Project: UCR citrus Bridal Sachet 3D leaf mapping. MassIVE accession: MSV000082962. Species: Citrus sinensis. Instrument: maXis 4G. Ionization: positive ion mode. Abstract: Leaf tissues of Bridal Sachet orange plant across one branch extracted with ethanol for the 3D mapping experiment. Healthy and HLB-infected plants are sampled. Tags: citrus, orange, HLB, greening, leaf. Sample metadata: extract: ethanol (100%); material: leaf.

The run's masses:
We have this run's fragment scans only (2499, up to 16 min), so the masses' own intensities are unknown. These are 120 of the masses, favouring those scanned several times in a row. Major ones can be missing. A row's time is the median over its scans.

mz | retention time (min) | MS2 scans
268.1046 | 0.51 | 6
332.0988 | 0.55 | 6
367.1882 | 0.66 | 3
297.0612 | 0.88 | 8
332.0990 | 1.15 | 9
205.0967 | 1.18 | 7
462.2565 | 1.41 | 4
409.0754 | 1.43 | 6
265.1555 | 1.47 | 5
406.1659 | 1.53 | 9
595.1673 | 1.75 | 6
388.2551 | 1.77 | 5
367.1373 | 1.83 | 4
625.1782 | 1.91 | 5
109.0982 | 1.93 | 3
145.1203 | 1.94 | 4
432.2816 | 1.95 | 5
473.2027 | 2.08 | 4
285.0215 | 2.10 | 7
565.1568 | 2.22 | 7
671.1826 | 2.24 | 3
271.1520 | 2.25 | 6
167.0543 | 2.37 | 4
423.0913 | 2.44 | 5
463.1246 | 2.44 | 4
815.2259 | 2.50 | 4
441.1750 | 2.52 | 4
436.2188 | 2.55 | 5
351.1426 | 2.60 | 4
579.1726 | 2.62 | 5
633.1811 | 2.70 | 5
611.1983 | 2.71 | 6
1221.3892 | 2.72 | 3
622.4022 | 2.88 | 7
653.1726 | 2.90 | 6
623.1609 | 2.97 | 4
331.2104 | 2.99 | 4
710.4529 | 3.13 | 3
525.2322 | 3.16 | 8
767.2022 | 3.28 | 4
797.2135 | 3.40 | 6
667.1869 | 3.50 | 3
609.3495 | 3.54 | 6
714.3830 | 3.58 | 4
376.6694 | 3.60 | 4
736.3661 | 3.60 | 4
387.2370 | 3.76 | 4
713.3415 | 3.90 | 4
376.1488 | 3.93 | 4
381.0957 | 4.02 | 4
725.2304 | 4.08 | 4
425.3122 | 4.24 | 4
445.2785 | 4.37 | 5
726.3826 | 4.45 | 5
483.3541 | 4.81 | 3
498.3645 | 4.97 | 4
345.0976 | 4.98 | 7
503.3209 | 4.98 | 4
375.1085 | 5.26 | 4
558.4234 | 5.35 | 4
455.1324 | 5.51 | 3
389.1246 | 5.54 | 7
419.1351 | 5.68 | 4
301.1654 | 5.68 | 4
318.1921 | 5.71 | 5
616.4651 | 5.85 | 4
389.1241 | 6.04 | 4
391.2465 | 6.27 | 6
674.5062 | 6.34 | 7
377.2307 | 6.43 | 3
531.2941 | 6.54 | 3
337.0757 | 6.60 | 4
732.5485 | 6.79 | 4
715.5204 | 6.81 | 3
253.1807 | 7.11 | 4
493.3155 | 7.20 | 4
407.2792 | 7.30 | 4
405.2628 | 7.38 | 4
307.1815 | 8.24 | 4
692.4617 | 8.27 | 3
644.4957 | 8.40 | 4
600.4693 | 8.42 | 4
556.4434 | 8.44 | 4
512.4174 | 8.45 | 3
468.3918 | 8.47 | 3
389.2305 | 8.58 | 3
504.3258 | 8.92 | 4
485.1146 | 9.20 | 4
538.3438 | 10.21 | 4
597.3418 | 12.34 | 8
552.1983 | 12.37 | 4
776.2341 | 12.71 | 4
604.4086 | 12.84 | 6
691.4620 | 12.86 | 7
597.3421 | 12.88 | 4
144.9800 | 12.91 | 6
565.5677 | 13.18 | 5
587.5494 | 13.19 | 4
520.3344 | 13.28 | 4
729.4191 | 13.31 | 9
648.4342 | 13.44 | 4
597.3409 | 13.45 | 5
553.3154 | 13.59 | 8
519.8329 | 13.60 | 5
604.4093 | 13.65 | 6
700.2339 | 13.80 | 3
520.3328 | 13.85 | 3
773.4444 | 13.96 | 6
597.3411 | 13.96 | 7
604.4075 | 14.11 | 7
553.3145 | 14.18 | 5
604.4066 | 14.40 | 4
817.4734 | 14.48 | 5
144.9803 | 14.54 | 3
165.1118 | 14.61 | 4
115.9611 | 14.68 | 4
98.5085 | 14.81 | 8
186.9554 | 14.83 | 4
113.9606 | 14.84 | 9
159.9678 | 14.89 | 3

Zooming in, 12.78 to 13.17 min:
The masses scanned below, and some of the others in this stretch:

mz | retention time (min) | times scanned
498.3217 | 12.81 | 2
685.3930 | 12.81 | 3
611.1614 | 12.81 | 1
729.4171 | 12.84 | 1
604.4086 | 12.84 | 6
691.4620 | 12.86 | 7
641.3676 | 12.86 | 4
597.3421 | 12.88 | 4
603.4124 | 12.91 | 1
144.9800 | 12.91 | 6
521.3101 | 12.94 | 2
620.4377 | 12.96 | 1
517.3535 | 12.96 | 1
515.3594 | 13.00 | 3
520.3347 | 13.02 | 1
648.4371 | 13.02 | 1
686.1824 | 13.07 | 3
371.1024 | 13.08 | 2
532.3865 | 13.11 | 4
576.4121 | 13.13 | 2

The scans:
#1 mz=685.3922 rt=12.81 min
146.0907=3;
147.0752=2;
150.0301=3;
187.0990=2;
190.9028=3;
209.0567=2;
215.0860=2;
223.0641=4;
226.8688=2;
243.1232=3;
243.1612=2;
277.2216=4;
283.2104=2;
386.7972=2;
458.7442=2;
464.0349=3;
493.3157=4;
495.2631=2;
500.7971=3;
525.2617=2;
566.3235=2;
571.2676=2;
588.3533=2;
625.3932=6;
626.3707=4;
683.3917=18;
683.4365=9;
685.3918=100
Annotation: Best ion formula, uncertain: C34H62KO11+. This ion alone may not settle the call.

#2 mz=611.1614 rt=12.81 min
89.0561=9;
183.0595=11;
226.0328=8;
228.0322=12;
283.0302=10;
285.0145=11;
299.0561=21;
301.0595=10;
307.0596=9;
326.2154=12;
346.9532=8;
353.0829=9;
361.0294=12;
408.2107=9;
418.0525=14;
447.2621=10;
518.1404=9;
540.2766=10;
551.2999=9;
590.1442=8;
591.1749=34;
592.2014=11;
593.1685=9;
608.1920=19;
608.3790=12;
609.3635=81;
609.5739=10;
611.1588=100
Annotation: Best ion formula, uncertain: C27H31O16+.

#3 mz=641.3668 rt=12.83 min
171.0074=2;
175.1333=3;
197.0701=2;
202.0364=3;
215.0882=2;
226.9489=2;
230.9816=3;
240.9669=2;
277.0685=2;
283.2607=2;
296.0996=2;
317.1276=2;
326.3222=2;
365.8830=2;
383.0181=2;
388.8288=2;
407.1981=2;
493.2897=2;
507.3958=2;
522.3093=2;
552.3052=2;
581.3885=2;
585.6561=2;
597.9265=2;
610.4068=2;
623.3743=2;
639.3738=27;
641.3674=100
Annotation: The ion is C32H58KO10+. This ion alone may not settle the call.

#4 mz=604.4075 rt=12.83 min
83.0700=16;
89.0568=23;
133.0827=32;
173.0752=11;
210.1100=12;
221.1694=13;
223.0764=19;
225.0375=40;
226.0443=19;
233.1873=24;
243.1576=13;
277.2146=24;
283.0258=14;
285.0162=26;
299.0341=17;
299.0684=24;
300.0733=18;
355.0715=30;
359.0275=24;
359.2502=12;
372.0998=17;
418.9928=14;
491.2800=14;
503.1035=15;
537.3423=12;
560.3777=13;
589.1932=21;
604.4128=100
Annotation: Best ion formula, uncertain: C32H59O10+. The selected precursor is its M+1 isotope peak.

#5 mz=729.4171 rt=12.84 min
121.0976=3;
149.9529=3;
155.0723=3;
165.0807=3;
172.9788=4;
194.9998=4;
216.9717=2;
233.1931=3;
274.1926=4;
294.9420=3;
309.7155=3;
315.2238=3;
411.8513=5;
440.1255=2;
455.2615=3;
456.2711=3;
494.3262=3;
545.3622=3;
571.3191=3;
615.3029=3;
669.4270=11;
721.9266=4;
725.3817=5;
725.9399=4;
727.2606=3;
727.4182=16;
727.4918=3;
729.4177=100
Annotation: Best ion formula, uncertain: C39H62NaO11+. This scan alone may not settle the call.

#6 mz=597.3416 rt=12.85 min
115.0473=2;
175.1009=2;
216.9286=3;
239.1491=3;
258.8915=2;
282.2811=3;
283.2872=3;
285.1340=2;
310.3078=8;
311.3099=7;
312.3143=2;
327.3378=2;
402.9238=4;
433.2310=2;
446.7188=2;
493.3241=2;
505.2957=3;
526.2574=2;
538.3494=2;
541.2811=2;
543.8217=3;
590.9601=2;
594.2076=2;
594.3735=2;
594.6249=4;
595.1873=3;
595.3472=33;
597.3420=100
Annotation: The ion is C30H54KO9+. This ion alone may not settle the call.

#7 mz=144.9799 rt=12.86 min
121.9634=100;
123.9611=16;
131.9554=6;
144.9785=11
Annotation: Reads as inorganic or metal-containing ion. This scan alone may not settle the call.

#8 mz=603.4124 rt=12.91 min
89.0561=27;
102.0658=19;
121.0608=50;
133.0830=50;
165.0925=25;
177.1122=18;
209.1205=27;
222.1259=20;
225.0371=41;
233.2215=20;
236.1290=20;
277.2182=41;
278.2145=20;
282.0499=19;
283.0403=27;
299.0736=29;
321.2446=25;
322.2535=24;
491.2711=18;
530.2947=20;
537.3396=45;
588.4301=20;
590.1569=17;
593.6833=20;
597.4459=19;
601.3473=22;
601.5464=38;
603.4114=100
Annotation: Best ion formula, uncertain: C32H59O10+. This scan alone may not settle the call. Some main peaks are unassigned, so the spectrum may be mixed.

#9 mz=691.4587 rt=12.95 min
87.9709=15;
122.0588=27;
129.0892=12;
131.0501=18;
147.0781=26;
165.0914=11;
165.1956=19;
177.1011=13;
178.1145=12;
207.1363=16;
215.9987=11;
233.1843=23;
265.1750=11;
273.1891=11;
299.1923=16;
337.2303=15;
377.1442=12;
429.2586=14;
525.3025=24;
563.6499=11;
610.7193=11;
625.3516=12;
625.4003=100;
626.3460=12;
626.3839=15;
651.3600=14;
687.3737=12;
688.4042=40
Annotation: Best ion formula, uncertain: C36H67O12+. This scan alone may not settle the call. Some main peaks are unassigned, so the spectrum may be mixed.

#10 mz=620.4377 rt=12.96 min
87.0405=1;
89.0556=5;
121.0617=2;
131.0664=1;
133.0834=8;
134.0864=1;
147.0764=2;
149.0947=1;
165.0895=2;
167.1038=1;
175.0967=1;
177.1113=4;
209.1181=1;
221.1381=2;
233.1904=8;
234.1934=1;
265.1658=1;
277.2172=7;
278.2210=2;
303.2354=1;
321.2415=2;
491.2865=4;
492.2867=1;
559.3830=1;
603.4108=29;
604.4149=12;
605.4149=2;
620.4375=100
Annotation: Tentatively Igepal CA, CC(C)(C)CC(C)(C)c1ccc(OCCOCCOCCOCCOCCOCCOCCOCCOCCO)cc1 (C32H58O10, [M+NH4]+). Class: Benzene and substituted derivatives.
Candidates for C32H58O10 [M+NH4]+, with the chance of each:
Igepal CA, CC(C)(C)CC(C)(C)c1ccc(OCCOCCOCCOCCOCCOCCOCCOCCOCCO)cc1 60%
CCCCCCCCc1ccc(OCCOCCOCCOCCOCCOCCOCCOCCOCCO)cc1 13%
something else 27%
Peaks:
165.0895: C10H13O2+
177.1113: C8H17O4+
221.1381: C10H21O5+
233.1904: C16H25O+
277.2172: C18H29O2+
321.2415: C20H33O3+
491.2865: C24H43O10+
603.4108: C32H59O10+ loss of NH3
620.4375: precursor

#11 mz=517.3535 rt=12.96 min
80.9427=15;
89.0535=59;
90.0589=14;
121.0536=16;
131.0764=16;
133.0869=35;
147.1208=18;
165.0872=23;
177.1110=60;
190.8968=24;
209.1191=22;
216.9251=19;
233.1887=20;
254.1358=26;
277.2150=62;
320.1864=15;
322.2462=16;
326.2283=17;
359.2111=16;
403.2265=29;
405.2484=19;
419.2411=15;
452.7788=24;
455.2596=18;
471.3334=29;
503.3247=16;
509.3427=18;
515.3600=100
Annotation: Best ion formula, uncertain: C31H49O6+. This scan alone may not settle the call. Some main peaks are unassigned, so the spectrum may be mixed.

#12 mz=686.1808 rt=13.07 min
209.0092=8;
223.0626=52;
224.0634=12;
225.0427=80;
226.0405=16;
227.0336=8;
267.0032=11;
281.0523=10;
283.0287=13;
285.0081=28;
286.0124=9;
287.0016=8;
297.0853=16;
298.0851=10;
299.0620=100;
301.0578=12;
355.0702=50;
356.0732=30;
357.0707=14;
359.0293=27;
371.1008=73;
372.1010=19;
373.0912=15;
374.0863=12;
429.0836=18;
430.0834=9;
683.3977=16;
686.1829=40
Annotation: Reads as siloxane background ion.

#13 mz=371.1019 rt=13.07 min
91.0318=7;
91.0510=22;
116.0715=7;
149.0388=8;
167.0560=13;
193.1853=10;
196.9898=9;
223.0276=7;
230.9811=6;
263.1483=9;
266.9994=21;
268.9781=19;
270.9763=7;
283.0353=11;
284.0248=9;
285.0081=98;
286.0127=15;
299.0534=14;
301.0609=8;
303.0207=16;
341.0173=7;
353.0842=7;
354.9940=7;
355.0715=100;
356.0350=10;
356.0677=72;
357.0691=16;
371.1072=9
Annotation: Reads as siloxane background ion.

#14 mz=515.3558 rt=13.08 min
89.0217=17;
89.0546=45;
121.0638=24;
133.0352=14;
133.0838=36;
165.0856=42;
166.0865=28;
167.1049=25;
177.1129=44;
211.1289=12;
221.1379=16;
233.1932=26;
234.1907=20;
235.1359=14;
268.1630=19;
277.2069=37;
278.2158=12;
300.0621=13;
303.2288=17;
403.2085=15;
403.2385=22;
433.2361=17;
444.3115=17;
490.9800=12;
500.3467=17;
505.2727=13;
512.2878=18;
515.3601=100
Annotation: Best ion formula, uncertain: C28H51O8+. This scan alone may not settle the call. Some main peaks are unassigned, so the spectrum may be mixed.

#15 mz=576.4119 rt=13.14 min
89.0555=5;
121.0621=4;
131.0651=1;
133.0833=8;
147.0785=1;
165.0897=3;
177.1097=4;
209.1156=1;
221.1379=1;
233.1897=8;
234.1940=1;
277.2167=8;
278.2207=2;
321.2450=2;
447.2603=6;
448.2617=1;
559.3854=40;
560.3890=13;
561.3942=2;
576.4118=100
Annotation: [M+NH4]+ of C30H54O9, probably Anapoe-X-114, CC(C)(C)CC(C)(C)c1ccc(OCCOCCOCCOCCOCCOCCOCCOCCO)cc1. Class: Benzene and substituted derivatives.
Candidates for C30H54O9 [M+NH4]+, with the chance of each:
Anapoe-X-114, CC(C)(C)CC(C)(C)c1ccc(OCCOCCOCCOCCOCCOCCOCCOCCO)cc1 75%
CCCCCCCCc1ccc(OCCOCCOCCOCCOCCOCCOCCOCCO)cc1 4%
something else 21%
Peaks:
165.0897: C10H13O2+
233.1897: C16H25O+
277.2167: C18H29O2+
447.2603: C22H39O9+
559.3854: C30H55O9+ loss of NH3
576.4118: precursor

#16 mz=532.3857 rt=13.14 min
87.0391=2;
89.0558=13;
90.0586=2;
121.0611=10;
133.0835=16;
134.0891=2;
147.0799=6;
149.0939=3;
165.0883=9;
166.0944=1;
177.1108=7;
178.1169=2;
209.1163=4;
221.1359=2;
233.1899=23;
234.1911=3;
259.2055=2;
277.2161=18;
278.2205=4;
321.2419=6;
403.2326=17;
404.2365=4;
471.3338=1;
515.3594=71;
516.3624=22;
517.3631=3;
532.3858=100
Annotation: [M+NH4]+ of C28H50O8, probably CC(C)(C)CC(C)(C)c1ccc(OCCOCCOCCOCCOCCOCCOCCO)cc1. Class: Benzene and substituted derivatives.
Candidates for C28H50O8 [M+NH4]+, with the chance of each:
CC(C)(C)CC(C)(C)c1ccc(OCCOCCOCCOCCOCCOCCOCCO)cc1 76%
CCCCCC(C)(C)c1ccc(OCCOCCOCCOCCOCCOCCOCCO)cc1 4%
something else 20%
Peaks:
147.0799: C10H11O+
209.1163: C12H17O3+
233.1899: C16H25O+
277.2161: C18H29O2+
403.2326: C20H35O8+
515.3594: C28H51O8+ loss of NH3
532.3858: precursor

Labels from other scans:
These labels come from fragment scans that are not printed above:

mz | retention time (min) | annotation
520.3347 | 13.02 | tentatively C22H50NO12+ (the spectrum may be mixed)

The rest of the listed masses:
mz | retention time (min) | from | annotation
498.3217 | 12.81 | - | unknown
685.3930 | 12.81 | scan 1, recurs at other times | tentatively C34H62KO11+ (perhaps background, or a peak's tail)
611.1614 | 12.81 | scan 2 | tentatively C27H31O16+
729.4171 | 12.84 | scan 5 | tentatively C39H62NaO11+
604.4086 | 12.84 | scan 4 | perhaps an isotope peak of C32H59O10+
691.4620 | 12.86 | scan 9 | tentatively C36H67O12+ (the spectrum may be mixed)
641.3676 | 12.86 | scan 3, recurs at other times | probably C32H58KO10+ (perhaps background, or a peak's tail)
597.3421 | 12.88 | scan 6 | probably C30H54KO9+
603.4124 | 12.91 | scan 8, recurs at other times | tentatively C32H59O10+ (the spectrum may be mixed) (perhaps background, or a peak's tail)
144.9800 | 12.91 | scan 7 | probably an inorganic or metal-containing ion
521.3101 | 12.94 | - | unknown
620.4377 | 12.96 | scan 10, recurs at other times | tentatively Igepal CA, C32H58O10 [M+NH4]+, usually a lab contaminant (perhaps background, or a peak's tail)
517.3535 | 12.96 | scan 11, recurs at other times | tentatively C31H49O6+ (the spectrum may be mixed) (perhaps background, or a peak's tail)
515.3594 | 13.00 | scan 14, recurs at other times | tentatively C28H51O8+ (the spectrum may be mixed) (perhaps background, or a peak's tail)
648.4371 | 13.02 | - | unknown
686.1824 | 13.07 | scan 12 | probably a siloxane background ion
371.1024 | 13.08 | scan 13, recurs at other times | probably a siloxane background ion (perhaps background, or a peak's tail)
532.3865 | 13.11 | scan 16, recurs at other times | likely CC(C)(C)CC(C)(C)c1ccc(OCCOCCOCCOCCOCCOCCOCCO)cc1, C28H50O8 [M+NH4]+, usually a lab contaminant (perhaps background, or a peak's tail)
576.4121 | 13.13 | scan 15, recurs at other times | likely Anapoe-X-114, C30H54O9 [M+NH4]+, usually a lab contaminant (perhaps background, or a peak's tail)